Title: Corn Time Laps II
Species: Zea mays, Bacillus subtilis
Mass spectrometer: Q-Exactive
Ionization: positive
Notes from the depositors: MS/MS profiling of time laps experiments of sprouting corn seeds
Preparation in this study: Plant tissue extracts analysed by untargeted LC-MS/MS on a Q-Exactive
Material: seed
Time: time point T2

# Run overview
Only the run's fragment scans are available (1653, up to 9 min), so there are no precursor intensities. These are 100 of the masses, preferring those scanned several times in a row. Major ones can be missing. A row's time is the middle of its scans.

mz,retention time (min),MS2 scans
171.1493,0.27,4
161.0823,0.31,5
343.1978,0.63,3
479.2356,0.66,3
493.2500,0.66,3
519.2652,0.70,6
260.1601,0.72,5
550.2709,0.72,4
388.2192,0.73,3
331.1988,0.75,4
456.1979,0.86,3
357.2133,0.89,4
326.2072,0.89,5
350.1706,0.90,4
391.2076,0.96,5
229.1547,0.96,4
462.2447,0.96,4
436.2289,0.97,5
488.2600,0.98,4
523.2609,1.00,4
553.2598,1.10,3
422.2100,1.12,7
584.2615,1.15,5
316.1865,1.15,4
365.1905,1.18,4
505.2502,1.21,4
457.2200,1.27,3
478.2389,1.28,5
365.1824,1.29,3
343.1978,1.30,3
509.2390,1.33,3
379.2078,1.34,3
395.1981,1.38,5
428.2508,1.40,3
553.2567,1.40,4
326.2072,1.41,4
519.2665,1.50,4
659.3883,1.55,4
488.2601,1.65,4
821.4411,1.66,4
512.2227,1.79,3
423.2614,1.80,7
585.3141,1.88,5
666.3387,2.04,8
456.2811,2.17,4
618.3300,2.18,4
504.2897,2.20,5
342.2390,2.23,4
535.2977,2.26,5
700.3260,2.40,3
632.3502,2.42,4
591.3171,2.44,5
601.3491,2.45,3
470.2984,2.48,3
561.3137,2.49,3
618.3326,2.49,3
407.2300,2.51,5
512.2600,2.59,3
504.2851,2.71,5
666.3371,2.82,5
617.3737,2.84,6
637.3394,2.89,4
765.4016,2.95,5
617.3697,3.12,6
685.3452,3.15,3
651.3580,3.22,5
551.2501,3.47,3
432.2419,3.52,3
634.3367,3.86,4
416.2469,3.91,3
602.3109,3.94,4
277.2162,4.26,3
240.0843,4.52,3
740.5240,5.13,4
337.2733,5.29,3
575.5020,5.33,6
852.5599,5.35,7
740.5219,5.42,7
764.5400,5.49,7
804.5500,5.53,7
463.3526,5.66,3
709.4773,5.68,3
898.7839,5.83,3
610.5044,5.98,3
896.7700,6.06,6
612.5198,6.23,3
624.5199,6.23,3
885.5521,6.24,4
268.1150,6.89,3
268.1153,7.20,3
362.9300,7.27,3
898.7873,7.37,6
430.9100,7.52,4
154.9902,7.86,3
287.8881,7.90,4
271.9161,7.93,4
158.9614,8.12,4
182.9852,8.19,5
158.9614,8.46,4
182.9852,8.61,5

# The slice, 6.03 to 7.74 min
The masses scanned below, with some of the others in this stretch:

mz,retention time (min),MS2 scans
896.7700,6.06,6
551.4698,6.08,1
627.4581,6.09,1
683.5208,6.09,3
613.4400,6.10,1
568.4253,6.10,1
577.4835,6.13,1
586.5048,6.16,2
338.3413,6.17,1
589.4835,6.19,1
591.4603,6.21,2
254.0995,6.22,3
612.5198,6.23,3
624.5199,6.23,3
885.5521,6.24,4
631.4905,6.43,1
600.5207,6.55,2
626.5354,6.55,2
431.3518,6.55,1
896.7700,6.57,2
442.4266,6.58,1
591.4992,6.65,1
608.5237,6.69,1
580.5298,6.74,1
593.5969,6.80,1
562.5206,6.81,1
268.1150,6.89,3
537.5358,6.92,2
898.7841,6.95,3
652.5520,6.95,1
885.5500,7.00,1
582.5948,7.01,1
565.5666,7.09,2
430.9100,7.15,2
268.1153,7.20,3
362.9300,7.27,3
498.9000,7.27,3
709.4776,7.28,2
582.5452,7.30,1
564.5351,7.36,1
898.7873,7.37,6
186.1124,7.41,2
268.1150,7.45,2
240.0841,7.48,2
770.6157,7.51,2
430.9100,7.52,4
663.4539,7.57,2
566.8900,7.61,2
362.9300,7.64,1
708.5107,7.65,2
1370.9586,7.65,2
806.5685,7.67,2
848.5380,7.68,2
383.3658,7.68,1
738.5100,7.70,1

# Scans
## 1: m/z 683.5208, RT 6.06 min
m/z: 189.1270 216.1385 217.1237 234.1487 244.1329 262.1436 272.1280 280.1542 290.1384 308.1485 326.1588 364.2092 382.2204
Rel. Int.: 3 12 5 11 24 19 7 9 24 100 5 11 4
Best ion formula, uncertain: C38H71N2O8+.
Peaks:
- 382.2204: C20H32NO6+
- 326.1588: C16H24NO6+
- 308.1485: C16H22NO5+
- 290.1384: C16H20NO4+
- 280.1542: C15H22NO4+
- 272.1280: C16H18NO3+
- 262.1436: C15H20NO3+
- 244.1329: C15H18NO2+
- 234.1487: C14H20NO2+
- 216.1385: C14H18NO+

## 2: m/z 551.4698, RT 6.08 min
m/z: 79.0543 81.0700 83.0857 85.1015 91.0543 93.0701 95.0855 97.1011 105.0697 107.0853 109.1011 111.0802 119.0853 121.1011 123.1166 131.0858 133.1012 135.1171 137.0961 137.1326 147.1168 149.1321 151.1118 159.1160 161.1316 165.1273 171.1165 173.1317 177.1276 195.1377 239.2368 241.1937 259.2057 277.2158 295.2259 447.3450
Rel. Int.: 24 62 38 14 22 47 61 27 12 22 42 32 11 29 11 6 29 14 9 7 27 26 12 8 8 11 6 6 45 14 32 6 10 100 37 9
Best ion formula, uncertain: C34H63O5+.
Peaks:
- 295.2259: C18H31O3+
- 277.2158: C18H29O2+
- 259.2057: C18H27O+
- 241.1937: C18H25+
- 239.2368: C16H31O+
- 195.1377: C12H19O2+
- 177.1276: C12H17O+
- 173.1317: C13H17+
- 171.1165: C13H15+
- 165.1273: C11H17O+
- 161.1316: C12H17+
- 159.1160: C12H15+
- 151.1118: C10H15O+
- 149.1321: C11H17+
- 147.1168: C11H15+
- 137.1326: C10H17+
- 137.0961: C9H13O+
- 135.1171: C10H15+
- 133.1012: C10H13+
- 131.0858: C10H11+
- 123.1166: C9H15+
- 121.1011: C9H13+
- 119.0853: C9H11+
- 111.0802: C7H11O+
- 109.1011: C8H13+
- 107.0853: C8H11+
- 105.0697: C8H9+
- 97.1011: C7H13+
- 95.0855: C7H11+
- 93.0701: C7H9+
- 91.0543: C7H7+
- 85.1015: C6H13+
- 83.0857: C6H11+
- 81.0700: C6H9+
- 79.0543: C6H7+

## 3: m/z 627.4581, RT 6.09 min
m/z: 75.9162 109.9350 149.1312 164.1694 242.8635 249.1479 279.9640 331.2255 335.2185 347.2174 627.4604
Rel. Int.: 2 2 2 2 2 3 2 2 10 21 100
Candidate ion formulas, none certain: C34H63N2O8+ 0.16. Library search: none.

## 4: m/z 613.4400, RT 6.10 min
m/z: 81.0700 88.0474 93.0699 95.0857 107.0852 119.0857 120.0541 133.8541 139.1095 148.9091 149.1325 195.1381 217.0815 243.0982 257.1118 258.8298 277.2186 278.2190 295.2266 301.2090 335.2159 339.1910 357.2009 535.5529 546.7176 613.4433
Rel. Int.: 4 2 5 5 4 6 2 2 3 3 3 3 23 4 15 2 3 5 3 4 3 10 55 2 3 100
Fragments with one fitting formula: 149.1325 C11H17+, 119.0857 C9H11+, 107.0852 C8H11+, 95.0857 C7H11+, 93.0699 C7H9+, 81.0700 C6H9+. No formula scored well. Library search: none.

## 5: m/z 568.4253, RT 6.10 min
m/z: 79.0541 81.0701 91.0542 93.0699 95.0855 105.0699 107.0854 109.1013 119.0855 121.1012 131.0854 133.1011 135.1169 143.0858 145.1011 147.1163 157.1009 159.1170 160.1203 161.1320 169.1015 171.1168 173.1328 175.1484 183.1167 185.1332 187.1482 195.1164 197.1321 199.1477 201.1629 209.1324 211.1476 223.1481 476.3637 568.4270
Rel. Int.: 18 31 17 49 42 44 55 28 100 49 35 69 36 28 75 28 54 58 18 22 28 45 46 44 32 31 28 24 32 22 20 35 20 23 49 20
Best ion formula, uncertain: C40H55O2+. What was isolated is the M+1 isotope of that ion.

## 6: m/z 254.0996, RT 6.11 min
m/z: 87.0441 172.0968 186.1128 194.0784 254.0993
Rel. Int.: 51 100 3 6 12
[M+Na]+ of C10H17NO5; best candidate, uncertain: 2-[acetyl(2-acetyloxyethyl)amino]ethyl acetate, CC(=O)OCCN(CCOC(C)=O)C(C)=O. Likely class: Carboxylic acids and derivatives.
Peaks:
- 254.0993: C10H17NNaO5+ precursor
- 194.0784: C8H13NNaO3+ (loss of C2H4O2)
- 172.0968: C8H14NO3+ (loss of C2H3NaO2)
- 87.0441: C4H7O2+ (loss of C6H10NNaO3)
Ranked candidates for C10H17NO5 [M+Na]+:
- 0.65 2-[acetyl(2-acetyloxyethyl)amino]ethyl acetate, CC(=O)OCCN(CCOC(C)=O)C(C)=O
- 0.35 none of these

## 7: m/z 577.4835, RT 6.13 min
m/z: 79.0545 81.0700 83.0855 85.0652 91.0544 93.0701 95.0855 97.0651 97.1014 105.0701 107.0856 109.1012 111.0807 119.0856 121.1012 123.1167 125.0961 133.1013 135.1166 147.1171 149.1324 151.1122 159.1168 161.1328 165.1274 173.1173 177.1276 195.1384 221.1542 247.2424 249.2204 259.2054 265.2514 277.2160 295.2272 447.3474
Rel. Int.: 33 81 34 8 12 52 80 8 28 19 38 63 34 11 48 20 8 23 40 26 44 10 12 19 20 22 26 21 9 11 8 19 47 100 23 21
Best ion formula, uncertain: C36H65O5+. A better scan would help confirm this.
Peaks:
- 447.3474: C28H47O4+ (loss of C8H18O)
- 295.2272: C18H31O3+
- 277.2160: C18H29O2+
- 265.2514: C18H33O+
- 259.2054: C18H27O+
- 249.2204: C17H29O+
- 247.2424: C18H31+
- 221.1542: C14H21O2+
- 195.1384: C12H19O2+
- 177.1276: C12H17O+
- 173.1173: C9H17O3+
- 165.1274: C11H17O+
- 161.1328: C12H17+
- 159.1168: C12H15+
- 151.1122: C10H15O+
- 149.1324: C11H17+
- 147.1171: C11H15+
- 135.1166: C10H15+
- 133.1013: C10H13+
- 125.0961: C8H13O+
- 123.1167: C9H15+
- 121.1012: C9H13+
- 119.0856: C9H11+
- 111.0807: C7H11O+
- 109.1012: C8H13+
- 107.0856: C8H11+
- 105.0701: C8H9+
- 97.1014: C7H13+
- 97.0651: C6H9O+
- 95.0855: C7H11+
- 93.0701: C7H9+
- 91.0544: C7H7+
- 85.0652: C5H9O+
- 83.0855: C6H11+
- 81.0700: C6H9+
- 79.0545: C6H7+

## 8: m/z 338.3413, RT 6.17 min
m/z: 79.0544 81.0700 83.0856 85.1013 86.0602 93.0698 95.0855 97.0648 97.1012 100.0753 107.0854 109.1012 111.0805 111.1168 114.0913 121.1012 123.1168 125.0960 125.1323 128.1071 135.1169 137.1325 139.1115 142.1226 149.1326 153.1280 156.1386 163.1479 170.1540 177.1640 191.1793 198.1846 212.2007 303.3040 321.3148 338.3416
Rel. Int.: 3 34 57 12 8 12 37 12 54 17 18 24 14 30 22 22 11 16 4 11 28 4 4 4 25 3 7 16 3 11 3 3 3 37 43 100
C22H44NO+; most likely C22H43NO as [M+H]+. No structure assigned. Likely class: Fatty Acyls.
Peaks:
- 338.3416: C22H44NO+ precursor
- 321.3148: C22H41O+ (loss of NH3)
- 303.3040: C22H39+ (loss of H2O + NH3)
- 212.2007: C13H26NO+ (loss of C9H18)
- 198.1846: C12H24NO+ (loss of C10H20)
- 177.1640: C13H21+
- 170.1540: C10H20NO+ (loss of C12H24)
- 163.1479: C12H19+
- 156.1386: C9H18NO+ (loss of C13H26)
- 153.1280: C10H17O+ (loss of C12H27N)
- 149.1326: C11H17+
- 142.1226: C8H16NO+ (loss of C14H28)
- 139.1115: C9H15O+ (loss of C13H29N)
- 137.1325: C10H17+
- 135.1169: C10H15+
- 128.1071: C7H14NO+
- 125.1323: C9H17+
- 125.0960: C8H13O+
- 123.1168: C9H15+
- 121.1012: C9H13+
- 114.0913: C6H12NO+
- 111.1168: C8H15+
- 111.0805: C7H11O+
- 109.1012: C8H13+
- 107.0854: C8H11+
- 100.0753: C5H10NO+
- 97.1012: C7H13+
- 97.0648: C6H9O+
- 95.0855: C7H11+
- 93.0698: C7H9+
- 86.0602: C4H8NO+
- 85.1013: C6H13+
- 83.0856: C6H11+
- 81.0700: C6H9+
- 79.0544: C6H7+

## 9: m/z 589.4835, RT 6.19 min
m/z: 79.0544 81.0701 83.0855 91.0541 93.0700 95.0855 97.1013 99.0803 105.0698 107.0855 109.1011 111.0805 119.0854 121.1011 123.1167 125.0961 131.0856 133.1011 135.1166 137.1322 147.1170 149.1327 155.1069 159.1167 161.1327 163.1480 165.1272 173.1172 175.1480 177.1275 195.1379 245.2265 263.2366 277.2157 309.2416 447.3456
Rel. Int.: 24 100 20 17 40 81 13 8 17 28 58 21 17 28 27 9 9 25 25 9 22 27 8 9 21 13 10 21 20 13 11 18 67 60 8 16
Candidate ion formulas, none certain: C37H65O5+ 0.57. If C37H65O5+: fragments: 447.3456 C28H47O4+, 309.2416 C19H33O3+, 277.2157 C18H29O2+, 263.2366 C18H31O+, 245.2265 C18H29+, 195.1379 C12H19O2+, 177.1275 C12H17O+, 175.1480 C13H19+, 173.1172 C9H17O3+, 165.1272 C11H17O+, 163.1480 C12H19+, 161.1327 C12H17+, 159.1167 C12H15+, 155.1069 C9H15O2+, 149.1327 C11H17+, 147.1170 C11H15+, 137.1322 C10H17+, 135.1166 C10H15+, 133.1011 C10H13+, 131.0856 C10H11+, 125.0961 C8H13O+, 123.1167 C9H15+, 121.1011 C9H13+, 119.0854 C9H11+, 111.0805 C7H11O+, 109.1011 C8H13+, 107.0855 C8H11+, 105.0698 C8H9+, 99.0803 C6H11O+, 97.1013 C7H13+, 95.0855 C7H11+, 93.0700 C7H9+, 91.0541 C7H7+, 83.0855 C6H11+, 81.0701 C6H9+, 79.0544 C6H7+. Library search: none.

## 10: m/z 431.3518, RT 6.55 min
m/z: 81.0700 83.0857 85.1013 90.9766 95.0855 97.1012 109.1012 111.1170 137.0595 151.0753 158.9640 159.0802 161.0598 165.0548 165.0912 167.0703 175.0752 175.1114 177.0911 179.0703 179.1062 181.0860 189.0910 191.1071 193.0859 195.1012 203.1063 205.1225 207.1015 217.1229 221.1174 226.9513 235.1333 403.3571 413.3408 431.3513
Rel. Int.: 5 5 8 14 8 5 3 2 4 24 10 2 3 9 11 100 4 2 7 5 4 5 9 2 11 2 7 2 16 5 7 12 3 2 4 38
The ion is C28H47O3+.
Peaks:
- 431.3513: C28H47O3+ precursor
- 413.3408: C28H45O2+ (loss of H2O)
- 221.1174: C13H17O3+
- 217.1229: C14H17O2+
- 207.1015: C12H15O3+
- 203.1063: C13H15O2+
- 193.0859: C11H13O3+
- 189.0910: C12H13O2+
- 181.0860: C10H13O3+
- 179.0703: C10H11O3+
- 177.0911: C11H13O2+
- 167.0703: C9H11O3+
- 165.0912: C10H13O2+
- 165.0548: C9H9O3+
- 151.0753: C9H11O2+
- 137.0595: C8H9O2+
- 97.1012: C7H13+
- 95.0855: C7H11+
- 85.1013: C6H13+
- 83.0857: C6H11+
- 81.0700: C6H9+

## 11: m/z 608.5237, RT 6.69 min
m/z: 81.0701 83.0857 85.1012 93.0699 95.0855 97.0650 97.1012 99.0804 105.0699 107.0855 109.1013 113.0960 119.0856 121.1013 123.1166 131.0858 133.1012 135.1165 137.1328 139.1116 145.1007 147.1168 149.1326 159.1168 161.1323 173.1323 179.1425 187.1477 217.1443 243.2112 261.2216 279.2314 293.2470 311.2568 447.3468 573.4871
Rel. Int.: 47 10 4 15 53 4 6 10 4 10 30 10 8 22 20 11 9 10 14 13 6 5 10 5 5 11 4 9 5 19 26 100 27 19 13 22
C37H70NO5+; most likely C37H66O5 as [M+NH4]+. No structure assigned.
Peaks:
- 573.4871: C37H65O4+ (loss of H2O + NH3)
- 311.2568: C19H35O3+
- 293.2470: C19H33O2+
- 279.2314: C18H31O2+
- 261.2216: C18H29O+
- 243.2112: C18H27+
- 217.1443: C11H21O4+
- 187.1477: C14H19+
- 179.1425: C12H19O+
- 173.1323: C13H17+
- 161.1323: C12H17+
- 159.1168: C12H15+
- 149.1326: C11H17+
- 147.1168: C11H15+
- 145.1007: C11H13+
- 139.1116: C9H15O+
- 137.1328: C10H17+
- 135.1165: C10H15+
- 133.1012: C10H13+
- 131.0858: C10H11+
- 123.1166: C9H15+
- 121.1013: C9H13+
- 119.0856: C9H11+
- 113.0960: C7H13O+
- 109.1013: C8H13+
- 107.0855: C8H11+
- 105.0699: C8H9+
- 99.0804: C6H11O+
- 97.1012: C7H13+
- 97.0650: C6H9O+
- 95.0855: C7H11+
- 93.0699: C7H9+
- 83.0857: C6H11+
- 81.0701: C6H9+

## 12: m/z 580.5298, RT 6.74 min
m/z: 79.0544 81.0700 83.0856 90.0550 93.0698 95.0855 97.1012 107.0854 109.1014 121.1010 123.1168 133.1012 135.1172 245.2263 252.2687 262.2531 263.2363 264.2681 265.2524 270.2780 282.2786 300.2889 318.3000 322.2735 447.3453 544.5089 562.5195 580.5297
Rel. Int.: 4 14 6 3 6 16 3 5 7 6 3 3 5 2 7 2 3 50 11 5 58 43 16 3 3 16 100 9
A weak lead: Cer 36:2;O3, C36H69NO4, [M+H]+.
Peaks:
- 580.5297: C36H70NO4+ precursor
- 562.5195: C36H68NO3+ (loss of H2O)
- 544.5089: C36H66NO2+ (loss of 2 H2O)
- 318.3000: C18H40NO3+
- 300.2889: C18H38NO2+
- 282.2786: C18H36NO+
- 270.2780: C17H36NO+
- 265.2524: C18H33O+
- 264.2681: C18H34N+
- 252.2687: C17H34N+
- 135.1172: C10H15+
- 121.1010: C9H13+
- 109.1014: C8H13+
- 107.0854: C8H11+
- 95.0855: C7H11+
- 93.0698: C7H9+
- 83.0856: C6H11+
- 81.0700: C6H9+

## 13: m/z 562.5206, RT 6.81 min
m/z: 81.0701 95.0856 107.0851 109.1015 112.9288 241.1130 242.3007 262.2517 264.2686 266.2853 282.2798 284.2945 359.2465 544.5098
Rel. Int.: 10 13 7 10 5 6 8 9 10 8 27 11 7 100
Elutes with scan 12, and together they fit one molecule, C36H69NO4, as [M+H]+ there and [M+H-H2O]+ here. So this ion is probably C36H68NO3+.
Peaks:
- 544.5098: C36H66NO2+ (loss of H2O)
- 284.2945: C18H38NO+
- 282.2798: C18H36NO+
- 266.2853: C18H36N+
- 264.2686: C18H34N+
- 262.2517: C18H32N+
- 109.1015: C8H13+
- 107.0851: C8H11+
- 95.0856: C7H11+
- 81.0701: C6H9+

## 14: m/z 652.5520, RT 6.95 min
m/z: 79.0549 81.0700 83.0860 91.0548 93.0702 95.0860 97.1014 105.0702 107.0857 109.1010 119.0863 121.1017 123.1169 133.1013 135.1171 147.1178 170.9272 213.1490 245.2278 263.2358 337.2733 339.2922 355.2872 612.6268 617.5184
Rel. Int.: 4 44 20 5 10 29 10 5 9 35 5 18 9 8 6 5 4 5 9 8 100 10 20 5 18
The ion is C39H74NO6+. Likely class: Glycerolipids.
Peaks:
- 355.2872: C24H37NO+•
- 339.2922: C24H37N+•
- 337.2733: C21H37O3+
- 263.2358: C18H31O+
- 213.1490: C12H21O3+
- 147.1178: C11H15+
- 135.1171: C10H15+
- 133.1013: C10H13+
- 123.1169: C9H15+
- 121.1017: C9H13+
- 119.0863: C9H11+
- 109.1010: C8H13+
- 107.0857: C8H11+
- 105.0702: C8H9+
- 97.1014: C7H13+
- 95.0860: C7H11+
- 93.0702: C7H9+
- 91.0548: C7H7+
- 83.0860: C6H11+
- 81.0700: C6H9+
- 79.0549: C6H7+

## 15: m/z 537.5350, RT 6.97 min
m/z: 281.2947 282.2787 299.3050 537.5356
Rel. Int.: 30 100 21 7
The ion is C34H69N2O2+. Likely class: Fatty Acyls.
Peaks:
- 537.5356: C34H69N2O2+ precursor
- 299.3050: C18H39N2O+
- 282.2787: C18H36NO+
- 281.2947: C18H37N2+

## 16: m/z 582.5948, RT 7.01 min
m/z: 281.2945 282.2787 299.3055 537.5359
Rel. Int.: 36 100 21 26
Tentatively N-[2-(hexadecanoylamino)ethyl]octadecanamide, CCCCCCCCCCCCCCCCCC(=O)NCCNC(=O)CCCCCCCCCCCCCCC or a related isomer (C36H72N2O2, [M+NH4]+).
Peaks:
- 537.5359: C34H69N2O2+ (loss of C2H7N)
- 299.3055: C18H39N2O+
- 282.2787: C18H36NO+
- 281.2945: C18H37N2+

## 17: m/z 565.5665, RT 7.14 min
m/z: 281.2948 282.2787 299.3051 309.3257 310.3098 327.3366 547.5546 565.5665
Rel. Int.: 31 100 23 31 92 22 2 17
Elutes with scan 16, and the two masses fit one molecule, C36H72N2O2, as [M+NH4]+ there and [M+H]+ here. So this ion is probably C36H73N2O2+.
Peaks:
- 565.5665: C36H73N2O2+ precursor
- 327.3366: C20H43N2O+
- 310.3098: C20H40NO+
- 309.3257: C20H41N2+
- 299.3051: C18H39N2O+
- 282.2787: C18H36NO+
- 281.2948: C18H37N2+

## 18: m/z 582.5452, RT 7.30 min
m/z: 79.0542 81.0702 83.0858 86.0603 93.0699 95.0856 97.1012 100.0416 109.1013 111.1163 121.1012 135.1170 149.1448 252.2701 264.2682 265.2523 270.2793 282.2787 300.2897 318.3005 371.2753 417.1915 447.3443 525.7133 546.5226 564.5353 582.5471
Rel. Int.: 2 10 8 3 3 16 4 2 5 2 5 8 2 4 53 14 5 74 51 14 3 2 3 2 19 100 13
The ion is C36H72NO4+. Likely class: Sphingolipids.
Peaks:
- 582.5471: C36H72NO4+ precursor
- 564.5353: C36H70NO3+ (loss of H2O)
- 546.5226: C36H68NO2+ (loss of 2 H2O)
- 318.3005: C18H40NO3+
- 300.2897: C18H38NO2+
- 282.2787: C18H36NO+
- 270.2793: C17H36NO+
- 265.2523: C18H33O+
- 264.2682: C18H34N+
- 252.2701: C17H34N+
- 135.1170: C10H15+
- 121.1012: C9H13+
- 109.1013: C8H13+
- 95.0856: C7H11+
- 83.0858: C6H11+
- 81.0702: C6H9+

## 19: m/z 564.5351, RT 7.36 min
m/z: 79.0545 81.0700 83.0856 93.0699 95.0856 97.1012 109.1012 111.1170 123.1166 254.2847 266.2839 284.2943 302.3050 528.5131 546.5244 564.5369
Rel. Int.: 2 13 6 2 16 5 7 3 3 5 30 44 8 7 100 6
The ion is C36H70NO3+.
Peaks:
- 564.5369: C36H70NO3+ precursor
- 546.5244: C36H68NO2+ (loss of H2O)
- 528.5131: C36H66NO+ (loss of 2 H2O)
- 302.3050: C18H40NO2+
- 284.2943: C18H38NO+
- 266.2839: C18H36N+
- 254.2847: C17H36N+
- 109.1012: C8H13+
- 97.1012: C7H13+
- 95.0856: C7H11+
- 83.0856: C6H11+
- 81.0700: C6H9+

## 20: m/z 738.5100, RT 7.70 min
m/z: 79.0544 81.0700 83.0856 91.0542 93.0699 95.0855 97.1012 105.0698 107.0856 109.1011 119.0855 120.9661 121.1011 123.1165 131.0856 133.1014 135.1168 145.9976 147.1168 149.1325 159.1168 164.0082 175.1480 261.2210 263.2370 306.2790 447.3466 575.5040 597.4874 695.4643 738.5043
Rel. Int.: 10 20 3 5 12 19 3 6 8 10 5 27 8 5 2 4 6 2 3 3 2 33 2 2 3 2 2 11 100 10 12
The ion is C41H73NO8P+. Likely class: Glycerophospholipids.
Peaks:
- 738.5043: C41H73NO8P+ precursor
- 695.4643: C39H68O8P+ (loss of C2H5N)
- 597.4874: C39H65O4+ (loss of C2H8NO4P)
- 575.5040: C37H67O4+ (loss of C4H6NO4P)
- 135.1168: C10H15+
- 123.1165: C9H15+
- 121.1011: C9H13+
- 119.0855: C9H11+
- 109.1011: C8H13+
- 107.0856: C8H11+
- 105.0698: C8H9+
- 95.0855: C7H11+
- 93.0699: C7H9+
- 91.0542: C7H7+
- 81.0700: C6H9+
- 79.0544: C6H7+

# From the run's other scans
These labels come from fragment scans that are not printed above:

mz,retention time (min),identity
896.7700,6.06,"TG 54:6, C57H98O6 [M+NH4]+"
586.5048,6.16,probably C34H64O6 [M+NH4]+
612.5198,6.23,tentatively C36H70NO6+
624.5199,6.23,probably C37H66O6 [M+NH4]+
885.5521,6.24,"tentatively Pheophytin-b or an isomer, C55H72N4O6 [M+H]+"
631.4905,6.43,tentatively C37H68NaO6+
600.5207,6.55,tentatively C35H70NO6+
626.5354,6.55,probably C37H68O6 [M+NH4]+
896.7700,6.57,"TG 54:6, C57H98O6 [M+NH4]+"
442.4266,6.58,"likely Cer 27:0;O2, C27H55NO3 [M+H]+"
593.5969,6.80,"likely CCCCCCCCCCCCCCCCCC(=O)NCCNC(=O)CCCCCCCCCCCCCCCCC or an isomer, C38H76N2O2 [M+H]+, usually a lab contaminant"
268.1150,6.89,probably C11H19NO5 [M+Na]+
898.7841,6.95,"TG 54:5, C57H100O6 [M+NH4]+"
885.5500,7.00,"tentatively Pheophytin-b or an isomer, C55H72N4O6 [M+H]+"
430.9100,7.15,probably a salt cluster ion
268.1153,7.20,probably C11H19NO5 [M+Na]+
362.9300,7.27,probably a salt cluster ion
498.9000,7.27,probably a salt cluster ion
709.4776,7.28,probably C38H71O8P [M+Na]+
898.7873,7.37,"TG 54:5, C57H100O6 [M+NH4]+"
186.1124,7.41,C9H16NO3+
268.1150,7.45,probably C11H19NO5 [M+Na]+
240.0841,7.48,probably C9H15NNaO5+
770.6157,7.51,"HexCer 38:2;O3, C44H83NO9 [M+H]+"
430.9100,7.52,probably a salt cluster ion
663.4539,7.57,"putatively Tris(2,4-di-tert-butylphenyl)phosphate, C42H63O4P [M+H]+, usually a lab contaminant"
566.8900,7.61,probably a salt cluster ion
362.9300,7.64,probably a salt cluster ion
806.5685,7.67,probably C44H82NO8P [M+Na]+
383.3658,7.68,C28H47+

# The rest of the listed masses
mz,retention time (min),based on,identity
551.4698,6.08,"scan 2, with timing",probably [M+H-H2O]+ of the molecule that gives 586.5048 (C34H64O6)
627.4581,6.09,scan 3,no label
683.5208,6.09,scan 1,tentatively C38H71N2O8+
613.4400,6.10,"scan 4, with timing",probably [M+2Na-H]+ of the molecule that gives 586.5048 (C34H64O6)
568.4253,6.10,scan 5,perhaps an isotope peak of C40H55O2+
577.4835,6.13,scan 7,tentatively C36H65O5+
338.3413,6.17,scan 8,probably C22H43NO [M+H]+
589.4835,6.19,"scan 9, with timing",probably [M+H-H2O]+ of the molecule that gives 624.5199 (C37H66O6)
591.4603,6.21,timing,probably [M+Na]+ of the molecule that gives 586.5048 (C34H64O6)
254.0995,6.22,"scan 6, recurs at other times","tentatively 2-[acetyl(2-acetyloxyethyl)amino]ethyl acetate, C10H17NO5 [M+Na]+, usually a lab contaminant (perhaps background, or a peak's tail)"
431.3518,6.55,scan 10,C28H47O3+
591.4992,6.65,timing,probably [M+H]+ of the molecule that gives 608.5237 (C37H66O5)
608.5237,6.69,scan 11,probably C37H66O5 [M+NH4]+
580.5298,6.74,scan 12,"tentatively Cer 36:2;O3, C36H69NO4 [M+H]+"
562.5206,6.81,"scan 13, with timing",probably [M+H-H2O]+ of the molecule that gives 580.5298 (tentatively Cer 36:2;O3)
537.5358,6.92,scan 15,C34H69N2O2+
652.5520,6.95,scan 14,C39H74NO6+
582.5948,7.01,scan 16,"tentatively N-[2-(hexadecanoylamino)ethyl]octadecanamide or an isomer, C36H72N2O2 [M+NH4]+, usually a lab contaminant"
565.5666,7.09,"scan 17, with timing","probably [M+H]+ of the molecule that gives 582.5948 (tentatively N-[2-(hexadecanoylamino)ethyl]octadecanamide or an isomer), usually a lab contaminant"
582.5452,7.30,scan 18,C36H72NO4+
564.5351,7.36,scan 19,C36H70NO3+
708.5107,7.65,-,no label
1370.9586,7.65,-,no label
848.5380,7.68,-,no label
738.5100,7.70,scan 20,C41H73NO8P+

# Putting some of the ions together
- At 6.16 min, 4 masses probably come from one molecule, C34H64O6: 586.5048 [M+NH4]+, 591.4603 [M+Na]+, 551.4698 [M+H-H2O]+ and 613.4400 [M+2Na-H]+.
- At 6.23 min, 2 masses probably come from one molecule, C37H66O6: 624.5199 [M+NH4]+ and 589.4835 [M+H-H2O]+.
- At 6.69 min, 2 masses probably come from one molecule, C37H66O5: 608.5237 [M+NH4]+ and 591.4992 [M+H]+.
- At 6.74 min, 2 masses probably come from one molecule, tentatively Cer 36:2;O3 (C36H69NO4): 580.5298 [M+H]+ and 562.5206 [M+H-H2O]+.
- At 7.01 min, 2 masses probably come from one molecule, tentatively N-[2-(hexadecanoylamino)ethyl]octadecanamide or an isomer (C36H72N2O2), usually a lab contaminant: 582.5948 [M+NH4]+ and 565.5666 [M+H]+.